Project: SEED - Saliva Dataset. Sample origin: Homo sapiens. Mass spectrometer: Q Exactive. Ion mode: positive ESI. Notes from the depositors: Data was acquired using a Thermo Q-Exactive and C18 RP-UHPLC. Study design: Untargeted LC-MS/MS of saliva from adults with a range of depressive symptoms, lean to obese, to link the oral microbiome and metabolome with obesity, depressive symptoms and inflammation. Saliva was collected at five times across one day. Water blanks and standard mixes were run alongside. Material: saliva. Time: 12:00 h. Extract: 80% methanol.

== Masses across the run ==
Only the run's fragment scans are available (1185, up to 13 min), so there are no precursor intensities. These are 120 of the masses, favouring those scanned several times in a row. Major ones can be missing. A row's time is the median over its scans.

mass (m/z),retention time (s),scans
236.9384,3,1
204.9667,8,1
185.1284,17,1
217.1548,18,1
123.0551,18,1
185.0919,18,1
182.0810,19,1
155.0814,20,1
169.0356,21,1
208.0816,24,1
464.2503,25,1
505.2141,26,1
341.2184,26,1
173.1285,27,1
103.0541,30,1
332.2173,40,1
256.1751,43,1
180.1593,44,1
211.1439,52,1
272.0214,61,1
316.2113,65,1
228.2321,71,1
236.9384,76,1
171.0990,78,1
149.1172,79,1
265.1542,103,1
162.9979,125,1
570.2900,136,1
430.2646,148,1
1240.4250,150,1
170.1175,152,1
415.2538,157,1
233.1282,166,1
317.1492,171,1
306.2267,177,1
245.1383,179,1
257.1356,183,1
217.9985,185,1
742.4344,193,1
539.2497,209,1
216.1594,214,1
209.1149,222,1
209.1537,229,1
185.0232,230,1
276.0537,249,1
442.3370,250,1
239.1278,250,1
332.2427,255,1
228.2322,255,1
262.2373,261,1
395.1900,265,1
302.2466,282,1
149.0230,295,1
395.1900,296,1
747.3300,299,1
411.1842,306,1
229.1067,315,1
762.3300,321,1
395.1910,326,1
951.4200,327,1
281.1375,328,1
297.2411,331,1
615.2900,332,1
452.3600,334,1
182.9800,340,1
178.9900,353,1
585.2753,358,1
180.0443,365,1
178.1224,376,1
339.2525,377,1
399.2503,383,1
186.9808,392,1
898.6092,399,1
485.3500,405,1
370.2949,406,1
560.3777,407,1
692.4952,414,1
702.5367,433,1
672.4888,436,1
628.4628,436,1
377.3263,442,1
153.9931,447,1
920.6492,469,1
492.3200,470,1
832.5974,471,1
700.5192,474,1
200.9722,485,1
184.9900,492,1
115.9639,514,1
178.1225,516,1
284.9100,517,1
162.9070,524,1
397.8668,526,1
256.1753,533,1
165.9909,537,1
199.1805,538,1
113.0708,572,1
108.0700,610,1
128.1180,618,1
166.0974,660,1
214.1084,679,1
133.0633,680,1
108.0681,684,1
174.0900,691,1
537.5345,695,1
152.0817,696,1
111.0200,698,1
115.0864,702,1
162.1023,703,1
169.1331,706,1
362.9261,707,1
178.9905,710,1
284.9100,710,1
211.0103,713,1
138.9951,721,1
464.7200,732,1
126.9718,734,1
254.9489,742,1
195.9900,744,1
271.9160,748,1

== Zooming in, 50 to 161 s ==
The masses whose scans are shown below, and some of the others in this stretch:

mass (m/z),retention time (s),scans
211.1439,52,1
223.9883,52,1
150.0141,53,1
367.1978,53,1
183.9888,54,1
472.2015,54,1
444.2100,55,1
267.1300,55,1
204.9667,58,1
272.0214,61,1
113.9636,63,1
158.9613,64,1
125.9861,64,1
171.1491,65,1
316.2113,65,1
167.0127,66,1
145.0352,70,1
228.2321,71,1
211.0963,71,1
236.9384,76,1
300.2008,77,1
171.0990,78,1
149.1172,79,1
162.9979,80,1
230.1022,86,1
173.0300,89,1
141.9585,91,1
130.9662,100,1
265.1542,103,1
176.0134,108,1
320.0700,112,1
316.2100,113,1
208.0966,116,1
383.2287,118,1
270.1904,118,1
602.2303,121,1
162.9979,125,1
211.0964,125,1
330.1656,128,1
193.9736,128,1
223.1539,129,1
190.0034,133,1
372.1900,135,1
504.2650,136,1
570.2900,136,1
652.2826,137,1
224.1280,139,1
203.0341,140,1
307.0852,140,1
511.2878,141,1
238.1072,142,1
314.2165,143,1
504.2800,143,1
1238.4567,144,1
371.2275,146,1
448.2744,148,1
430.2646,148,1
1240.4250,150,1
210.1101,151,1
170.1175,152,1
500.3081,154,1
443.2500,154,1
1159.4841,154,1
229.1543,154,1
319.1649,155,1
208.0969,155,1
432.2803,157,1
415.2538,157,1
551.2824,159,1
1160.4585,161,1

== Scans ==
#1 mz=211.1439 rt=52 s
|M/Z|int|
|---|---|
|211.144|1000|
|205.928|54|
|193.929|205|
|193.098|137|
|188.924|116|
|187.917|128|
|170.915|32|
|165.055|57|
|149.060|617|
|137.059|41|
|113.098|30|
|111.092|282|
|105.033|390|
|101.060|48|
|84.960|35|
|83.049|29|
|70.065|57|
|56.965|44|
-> Best ion formula, uncertain: C11H19N2O2+.

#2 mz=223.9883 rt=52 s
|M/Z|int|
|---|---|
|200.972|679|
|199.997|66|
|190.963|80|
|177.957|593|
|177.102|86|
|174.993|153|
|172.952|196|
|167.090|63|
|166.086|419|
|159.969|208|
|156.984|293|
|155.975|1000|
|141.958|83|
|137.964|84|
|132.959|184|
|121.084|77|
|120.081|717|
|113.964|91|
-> Likely inorganic or metal-containing ion. Confidence 0.80.

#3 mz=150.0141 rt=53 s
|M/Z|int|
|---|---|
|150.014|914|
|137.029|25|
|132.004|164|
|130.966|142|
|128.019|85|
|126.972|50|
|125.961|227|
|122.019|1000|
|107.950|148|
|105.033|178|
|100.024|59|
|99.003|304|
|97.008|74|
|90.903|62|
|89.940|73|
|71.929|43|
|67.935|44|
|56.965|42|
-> Precursor loses H2O to 132.004, CO to 122.019.

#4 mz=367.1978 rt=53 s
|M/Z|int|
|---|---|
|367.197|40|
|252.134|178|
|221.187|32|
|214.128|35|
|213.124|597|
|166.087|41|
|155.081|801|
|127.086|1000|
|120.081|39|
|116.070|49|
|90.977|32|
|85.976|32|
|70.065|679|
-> [M+H]+ of C17H26N4O5; a weak lead is NCC(=O)N1CCCC1C(=O)N1CCCC1C(=O)N1CCCC1C(=O)O or something close to it. Confidence 0.65. Class: Polypeptides.
Peak assignments: 367.197 = C17H27N4O5+ (precursor); 252.134 = C12H18N3O3+; 213.124 = C10H17N2O3+; 166.087 = C9H12NO2+; 155.081 = C7H11N2O2+; 127.086 = C6H11N2O+; 116.070 = C5H10NO2+; 70.065 = C4H8N+

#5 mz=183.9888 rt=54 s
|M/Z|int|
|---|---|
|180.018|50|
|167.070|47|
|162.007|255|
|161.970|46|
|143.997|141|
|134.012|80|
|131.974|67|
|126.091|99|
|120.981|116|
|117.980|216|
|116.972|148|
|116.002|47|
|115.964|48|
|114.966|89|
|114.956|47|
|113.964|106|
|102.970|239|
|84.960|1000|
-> Likely inorganic or metal-containing ion. Confidence 0.80.

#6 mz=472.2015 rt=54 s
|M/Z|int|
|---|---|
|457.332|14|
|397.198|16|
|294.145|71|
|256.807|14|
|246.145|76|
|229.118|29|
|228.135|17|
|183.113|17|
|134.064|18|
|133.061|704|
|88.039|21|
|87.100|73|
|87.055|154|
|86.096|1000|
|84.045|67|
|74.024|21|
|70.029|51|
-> Best ion formula, uncertain: C19H30N5O9+. Confidence 0.61.
Chance of each structure for C19H29N5O9 [M+H]+: CC(C)CC(NC(=O)C(CC(=O)O)NC(=O)C1CCC(=O)N1)C(=O)NC(CC(N)=O)C(=O)O (in silico) 0.15; other 0.85
Peak assignments: 294.145 = C14H20N3O4+; 246.145 = C10H20N3O4+; 133.061 = C4H9N2O3+; 87.055 = C3H7N2O+; 86.096 = C5H12N+; 84.045 = C4H6NO+; 70.029 = C3H4NO+

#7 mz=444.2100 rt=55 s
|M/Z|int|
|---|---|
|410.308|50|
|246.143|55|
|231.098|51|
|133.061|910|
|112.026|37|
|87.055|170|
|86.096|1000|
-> Ion C18H30N5O8+, likely [M+H]+ of C18H29N5O8; structure open. Confidence 0.87.
Chance of each structure for C18H29N5O8 [M+H]+: CC(C)CC(NC(=O)C(CO)NC(=O)C1CCC(=O)N1)C(=O)NC(CC(N)=O)C(=O)O (in silico) 0.16; other 0.84
Peak assignments: 231.098 = C9H15N2O5+; 133.061 = C4H9N2O3+; 87.055 = C3H7N2O+; 86.096 = C5H12N+

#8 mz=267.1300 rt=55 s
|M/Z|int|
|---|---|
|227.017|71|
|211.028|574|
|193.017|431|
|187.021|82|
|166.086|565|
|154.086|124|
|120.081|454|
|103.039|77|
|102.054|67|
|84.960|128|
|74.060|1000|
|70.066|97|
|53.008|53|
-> By mass alone: 154.086 C8H12NO2+, 103.039 C4H7O3+, 102.054 C4H8NO2+, 74.060 C3H8NO+.

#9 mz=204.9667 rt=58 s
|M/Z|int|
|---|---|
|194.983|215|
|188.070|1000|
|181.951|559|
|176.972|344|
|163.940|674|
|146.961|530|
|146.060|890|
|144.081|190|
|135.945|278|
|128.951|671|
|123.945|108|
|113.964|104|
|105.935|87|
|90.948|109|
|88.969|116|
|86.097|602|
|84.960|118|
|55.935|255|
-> Likely inorganic or metal-containing ion. Confidence 0.80.

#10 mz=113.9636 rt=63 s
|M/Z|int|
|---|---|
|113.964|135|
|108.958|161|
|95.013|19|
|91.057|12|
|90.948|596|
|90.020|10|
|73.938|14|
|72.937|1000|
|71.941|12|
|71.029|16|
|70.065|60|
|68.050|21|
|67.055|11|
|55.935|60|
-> Probably not a sample metabolite as such: iron adduct ion, FeC2H4NO+. Confidence 0.97.

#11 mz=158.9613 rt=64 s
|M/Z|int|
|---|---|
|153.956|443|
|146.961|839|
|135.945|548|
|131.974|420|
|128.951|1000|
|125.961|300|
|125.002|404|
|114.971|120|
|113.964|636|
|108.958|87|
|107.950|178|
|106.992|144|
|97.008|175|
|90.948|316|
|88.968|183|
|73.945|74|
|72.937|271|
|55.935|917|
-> Likely salt cluster ion. Confidence 0.80.

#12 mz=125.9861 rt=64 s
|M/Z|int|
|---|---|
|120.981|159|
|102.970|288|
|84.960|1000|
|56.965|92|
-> Probably not a sample metabolite as such: calcium adduct ion, CaC3H4NO2+. Confidence 0.65.

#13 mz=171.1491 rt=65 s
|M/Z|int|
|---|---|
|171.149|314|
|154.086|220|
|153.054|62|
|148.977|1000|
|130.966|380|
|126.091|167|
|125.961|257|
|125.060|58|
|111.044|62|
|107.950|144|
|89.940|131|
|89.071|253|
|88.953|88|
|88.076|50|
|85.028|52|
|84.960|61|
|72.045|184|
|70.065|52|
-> Best ion formula, uncertain: C9H19N2O+. Some main peaks are unassigned, so the spectrum may be mixed.

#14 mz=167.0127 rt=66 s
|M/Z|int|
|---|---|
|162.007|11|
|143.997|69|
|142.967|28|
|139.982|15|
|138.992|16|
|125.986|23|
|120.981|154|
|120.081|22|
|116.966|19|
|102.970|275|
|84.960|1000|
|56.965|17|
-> Likely inorganic or metal-containing ion. Confidence 0.80.

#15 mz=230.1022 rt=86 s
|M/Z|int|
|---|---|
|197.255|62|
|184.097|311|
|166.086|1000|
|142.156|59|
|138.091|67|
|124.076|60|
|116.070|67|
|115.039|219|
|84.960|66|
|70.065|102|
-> Ion C10H16NO5+, likely [M+H]+ of C10H15NO5; structure open. Confidence 0.97. Class: Carboxylic acids and derivatives.
Chance of each structure for C10H15NO5 [M+H]+: 1-(4-carboxybutanoyl)pyrrolidine-2-carboxylic acid, O=C(O)CCCC(=O)N1CCCC1C(=O)O 0.36; other 0.64
Peak assignments: 184.097 = C9H14NO3+; 166.086 = C9H12NO2+; 138.091 = C8H12NO+; 124.076 = C7H10NO+; 116.070 = C5H10NO2+; 115.039 = C5H7O3+; 70.065 = C4H8N+

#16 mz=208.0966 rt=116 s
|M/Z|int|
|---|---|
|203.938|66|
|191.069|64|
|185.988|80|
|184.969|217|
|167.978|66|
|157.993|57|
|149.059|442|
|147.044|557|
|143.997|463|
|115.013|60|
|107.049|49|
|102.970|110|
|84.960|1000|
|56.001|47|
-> Best ion formula, uncertain: C11H14NO3+. Some main peaks are unassigned, so the spectrum may be mixed.

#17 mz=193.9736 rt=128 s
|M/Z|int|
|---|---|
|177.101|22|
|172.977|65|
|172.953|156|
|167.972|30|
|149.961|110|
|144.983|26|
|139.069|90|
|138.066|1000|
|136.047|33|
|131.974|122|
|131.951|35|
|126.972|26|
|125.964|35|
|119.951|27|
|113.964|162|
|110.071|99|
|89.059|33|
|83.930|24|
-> Unassigned.

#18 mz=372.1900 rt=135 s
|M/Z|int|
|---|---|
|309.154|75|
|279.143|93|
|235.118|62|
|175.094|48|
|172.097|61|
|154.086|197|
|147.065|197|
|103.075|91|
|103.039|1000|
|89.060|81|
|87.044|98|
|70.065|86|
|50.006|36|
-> By mass alone: 172.097 C8H14NO3+, 154.086 C8H12NO2+, 147.065 C6H11O4+, 103.075 C5H11O2+, 103.039 C4H7O3+, 89.060 C4H9O2+, 87.044 C4H7O2+, 70.065 C4H8N+.

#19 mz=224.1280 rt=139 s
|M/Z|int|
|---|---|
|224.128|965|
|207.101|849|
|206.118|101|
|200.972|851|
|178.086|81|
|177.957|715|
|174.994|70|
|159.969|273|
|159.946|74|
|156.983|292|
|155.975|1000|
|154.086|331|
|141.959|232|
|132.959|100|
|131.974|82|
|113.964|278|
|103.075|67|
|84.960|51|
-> Best ion formula, uncertain: C12H18NO3+. Some main peaks are unassigned, so the spectrum may be mixed.

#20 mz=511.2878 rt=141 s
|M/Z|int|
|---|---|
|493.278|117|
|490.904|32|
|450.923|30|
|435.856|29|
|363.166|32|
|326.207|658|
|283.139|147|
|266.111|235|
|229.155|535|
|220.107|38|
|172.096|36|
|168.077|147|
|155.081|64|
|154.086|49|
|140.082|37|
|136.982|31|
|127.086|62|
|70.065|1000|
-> Ion C23H39N6O7+, likely [M+H]+ of C23H38N6O7; structure open. Confidence 0.98. Class: Polypeptides.
Peak assignments: 493.278 = C23H37N6O6+; 326.207 = C16H28N3O4+; 283.139 = C12H19N4O4+; 229.155 = C11H21N2O3+; 168.077 = C7H10N3O2+; 155.081 = C7H11N2O2+; 154.086 = C8H12NO2+; 127.086 = C6H11N2O+; 70.065 = C4H8N+

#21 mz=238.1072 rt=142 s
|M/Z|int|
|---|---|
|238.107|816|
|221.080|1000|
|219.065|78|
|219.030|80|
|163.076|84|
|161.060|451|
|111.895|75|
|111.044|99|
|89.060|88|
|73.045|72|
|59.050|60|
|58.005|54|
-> The ion is C12H16NO4+. Confidence 1.00.
Peak assignments: 238.107 = C12H16NO4+ (precursor); 221.080 = C12H13O4+; 163.076 = C10H11O2+; 161.060 = C10H9O2+; 111.044 = C6H7O2+; 89.060 = C4H9O2+; 59.050 = C3H7O+

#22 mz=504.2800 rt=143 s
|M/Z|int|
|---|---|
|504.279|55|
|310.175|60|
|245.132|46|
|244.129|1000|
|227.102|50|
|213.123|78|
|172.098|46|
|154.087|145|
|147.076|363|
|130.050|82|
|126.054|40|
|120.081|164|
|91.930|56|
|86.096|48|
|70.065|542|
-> The ion is C25H38N5O6+. Confidence 1.00. Class: Polypeptides.
Peak assignments: 504.279 = C25H38N5O6+ (precursor); 310.175 = C15H24N3O4+; 244.129 = C10H18N3O4+; 227.102 = C10H15N2O4+; 213.123 = C10H17N2O3+; 154.087 = C8H12NO2+; 147.076 = C5H11N2O3+; 130.050 = C5H8NO3+; 120.081 = C8H10N+; 86.096 = C5H12N+; 70.065 = C4H8N+

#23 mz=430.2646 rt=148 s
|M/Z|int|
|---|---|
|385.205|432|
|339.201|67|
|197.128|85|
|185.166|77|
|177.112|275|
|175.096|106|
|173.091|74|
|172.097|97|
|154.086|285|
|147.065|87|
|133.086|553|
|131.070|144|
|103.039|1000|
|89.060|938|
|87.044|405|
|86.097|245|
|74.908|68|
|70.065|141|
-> The ion is C18H40NO10+. Confidence 0.97.
Peak assignments: 385.205 = C16H33O10+; 339.201 = C15H31O8+; 177.112 = C8H17O4+; 175.096 = C8H15O4+; 172.097 = C8H14NO3+; 154.086 = C8H12NO2+; 147.065 = C6H11O4+; 133.086 = C6H13O3+; 131.070 = C6H11O3+; 103.039 = C4H7O3+; 89.060 = C4H9O2+; 87.044 = C4H7O2+

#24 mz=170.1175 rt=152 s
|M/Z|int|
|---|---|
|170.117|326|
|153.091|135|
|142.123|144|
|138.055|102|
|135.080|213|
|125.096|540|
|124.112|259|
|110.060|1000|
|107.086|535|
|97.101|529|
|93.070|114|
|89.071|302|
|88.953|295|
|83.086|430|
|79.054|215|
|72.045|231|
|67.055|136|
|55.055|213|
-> The ion is C9H16NO2+. Confidence 1.00.
Peak assignments: 170.117 = C9H16NO2+ (precursor); 153.091 = C9H13O2+; 142.123 = C8H16NO+; 135.080 = C9H11O+; 125.096 = C8H13O+; 124.112 = C8H14N+; 110.060 = C6H8NO+; 107.086 = C8H11+; 97.101 = C7H13+; 93.070 = C7H9+; 83.086 = C6H11+; 79.054 = C6H7+; 72.045 = C3H6NO+; 67.055 = C5H7+; 55.055 = C4H7+

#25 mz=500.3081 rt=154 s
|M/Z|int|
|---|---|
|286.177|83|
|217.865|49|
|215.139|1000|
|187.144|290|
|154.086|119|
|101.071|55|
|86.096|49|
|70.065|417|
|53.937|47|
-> Ion C23H42N5O7+, likely [M+H]+ of C23H41N5O7; structure open. Confidence 0.79.
Peak assignments: 286.177 = C13H24N3O4+; 215.139 = C10H19N2O3+; 187.144 = C9H19N2O2+; 154.086 = C8H12NO2+; 101.071 = C4H9N2O+; 86.096 = C5H12N+; 70.065 = C4H8N+

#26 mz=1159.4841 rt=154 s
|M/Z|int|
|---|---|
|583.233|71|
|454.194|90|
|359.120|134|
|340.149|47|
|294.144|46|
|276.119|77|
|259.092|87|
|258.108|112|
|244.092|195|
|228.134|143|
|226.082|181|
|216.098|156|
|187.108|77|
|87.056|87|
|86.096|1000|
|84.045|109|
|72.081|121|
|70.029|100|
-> By mass alone: 87.056 C3H7N2O+, 86.096 C5H12N+, 84.045 C4H6NO+, 72.081 C4H10N+, 70.029 C3H4NO+.

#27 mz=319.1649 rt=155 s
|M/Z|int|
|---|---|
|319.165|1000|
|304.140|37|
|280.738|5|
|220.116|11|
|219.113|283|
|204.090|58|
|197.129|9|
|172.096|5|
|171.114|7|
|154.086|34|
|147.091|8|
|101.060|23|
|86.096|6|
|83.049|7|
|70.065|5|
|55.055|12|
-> Best ion formula, uncertain: C17H23N2O4+. This scan alone may not settle the call. Confidence 0.70.
Peak assignments: 319.165 = C17H23N2O4+ (precursor); 219.113 = C12H15N2O2+; 204.090 = C11H12N2O2+•; 154.086 = C8H12NO2+; 101.060 = C5H9O2+; 55.055 = C4H7+

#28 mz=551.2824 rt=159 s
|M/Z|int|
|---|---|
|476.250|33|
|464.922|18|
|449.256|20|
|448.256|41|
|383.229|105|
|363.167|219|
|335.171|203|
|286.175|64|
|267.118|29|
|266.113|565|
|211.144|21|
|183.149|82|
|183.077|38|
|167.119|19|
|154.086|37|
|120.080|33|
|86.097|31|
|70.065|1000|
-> Ion C25H39N6O8+, likely [M+H]+ of C25H38N6O8; structure open. Confidence 0.99. Class: Polypeptides.
Peak assignments: 448.256 = C22H34N5O5+; 383.229 = C18H31N4O5+; 363.167 = C17H23N4O5+; 266.113 = C12H16N3O4+; 183.149 = C10H19N2O+; 70.065 = C4H8N+

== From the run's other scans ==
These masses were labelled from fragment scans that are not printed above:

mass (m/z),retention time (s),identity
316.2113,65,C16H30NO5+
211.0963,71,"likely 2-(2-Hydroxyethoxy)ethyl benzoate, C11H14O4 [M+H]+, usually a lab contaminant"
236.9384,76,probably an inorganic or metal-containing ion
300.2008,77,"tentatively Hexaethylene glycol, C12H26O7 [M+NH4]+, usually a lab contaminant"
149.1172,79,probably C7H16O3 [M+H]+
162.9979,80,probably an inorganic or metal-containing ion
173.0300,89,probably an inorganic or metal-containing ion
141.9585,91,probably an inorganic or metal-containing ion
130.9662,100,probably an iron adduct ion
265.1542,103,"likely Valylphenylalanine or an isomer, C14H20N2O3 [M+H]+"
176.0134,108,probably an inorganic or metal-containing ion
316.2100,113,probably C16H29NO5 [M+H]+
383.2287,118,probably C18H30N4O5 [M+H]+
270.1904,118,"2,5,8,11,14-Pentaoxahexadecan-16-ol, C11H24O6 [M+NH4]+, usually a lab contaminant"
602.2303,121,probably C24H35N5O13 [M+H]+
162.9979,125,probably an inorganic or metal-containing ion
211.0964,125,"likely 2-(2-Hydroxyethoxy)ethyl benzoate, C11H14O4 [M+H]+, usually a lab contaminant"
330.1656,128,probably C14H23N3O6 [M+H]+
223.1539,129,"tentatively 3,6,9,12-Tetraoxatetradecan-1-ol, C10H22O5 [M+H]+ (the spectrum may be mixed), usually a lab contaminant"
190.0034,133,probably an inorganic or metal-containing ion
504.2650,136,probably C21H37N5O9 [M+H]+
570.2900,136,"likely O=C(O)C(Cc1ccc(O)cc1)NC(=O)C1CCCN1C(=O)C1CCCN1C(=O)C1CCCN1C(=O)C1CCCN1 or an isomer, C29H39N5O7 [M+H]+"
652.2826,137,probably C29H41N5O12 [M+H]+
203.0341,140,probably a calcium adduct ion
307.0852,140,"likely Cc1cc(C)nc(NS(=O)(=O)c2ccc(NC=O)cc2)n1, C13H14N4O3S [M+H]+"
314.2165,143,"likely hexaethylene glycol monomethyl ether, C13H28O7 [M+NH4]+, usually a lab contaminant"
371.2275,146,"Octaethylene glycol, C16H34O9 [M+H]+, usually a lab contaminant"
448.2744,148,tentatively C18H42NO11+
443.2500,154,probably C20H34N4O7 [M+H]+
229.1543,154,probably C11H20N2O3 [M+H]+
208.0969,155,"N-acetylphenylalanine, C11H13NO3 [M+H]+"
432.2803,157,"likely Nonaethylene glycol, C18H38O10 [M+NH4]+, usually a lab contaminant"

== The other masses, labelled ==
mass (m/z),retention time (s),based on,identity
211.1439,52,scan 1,tentatively C11H19N2O2+
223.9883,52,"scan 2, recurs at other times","probably an inorganic or metal-containing ion (perhaps background, or a peak's tail)"
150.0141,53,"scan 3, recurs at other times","not assigned (perhaps background, or a peak's tail)"
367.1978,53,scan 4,"tentatively NCC(=O)N1CCCC1C(=O)N1CCCC1C(=O)N1CCCC1C(=O)O or an isomer, C17H26N4O5 [M+H]+"
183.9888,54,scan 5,probably an inorganic or metal-containing ion
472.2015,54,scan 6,tentatively C19H30N5O9+
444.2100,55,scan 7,probably C18H29N5O8 [M+H]+
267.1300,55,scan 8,not assigned
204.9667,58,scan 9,probably an inorganic or metal-containing ion
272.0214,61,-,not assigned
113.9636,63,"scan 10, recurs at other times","probably an iron adduct ion (perhaps background, or a peak's tail)"
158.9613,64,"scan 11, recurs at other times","probably a salt cluster ion (perhaps background, or a peak's tail)"
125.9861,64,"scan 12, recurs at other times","probably a calcium adduct ion (perhaps background, or a peak's tail)"
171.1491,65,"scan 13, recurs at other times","tentatively C9H19N2O+ (the spectrum may be mixed) (perhaps background, or a peak's tail)"
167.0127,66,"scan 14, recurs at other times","probably an inorganic or metal-containing ion (perhaps background, or a peak's tail)"
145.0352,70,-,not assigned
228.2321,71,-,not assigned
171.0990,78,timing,probably [M+Na]+ of the molecule that gives 149.1172 (C7H16O3)
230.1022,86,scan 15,probably C10H15NO5 [M+H]+
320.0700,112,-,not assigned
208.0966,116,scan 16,tentatively C11H14NO3+ (the spectrum may be mixed)
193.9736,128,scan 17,not assigned
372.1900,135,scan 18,not assigned
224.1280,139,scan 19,tentatively C12H18NO3+ (the spectrum may be mixed)
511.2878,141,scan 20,probably C23H38N6O7 [M+H]+
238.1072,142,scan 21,C12H16NO4+
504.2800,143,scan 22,C25H38N5O6+
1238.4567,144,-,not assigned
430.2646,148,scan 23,C18H40NO10+
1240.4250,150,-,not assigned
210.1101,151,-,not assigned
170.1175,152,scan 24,C9H16NO2+
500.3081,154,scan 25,probably C23H41N5O7 [M+H]+
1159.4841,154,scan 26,not assigned
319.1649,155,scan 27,tentatively C17H23N2O4+
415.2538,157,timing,"probably [M+H]+ of the molecule that gives 432.2803 (likely Nonaethylene glycol), usually a lab contaminant"
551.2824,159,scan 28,probably C25H38N6O8 [M+H]+
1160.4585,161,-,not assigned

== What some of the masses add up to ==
- At 79 s, 2 masses probably come from one molecule, C7H16O3: 149.1172 [M+H]+ and 171.0990 [M+Na]+.
- At 157 s, 2 masses probably come from one molecule, likely Nonaethylene glycol (C18H38O10), usually a lab contaminant: 432.2803 [M+NH4]+ and 415.2538 [M+H]+.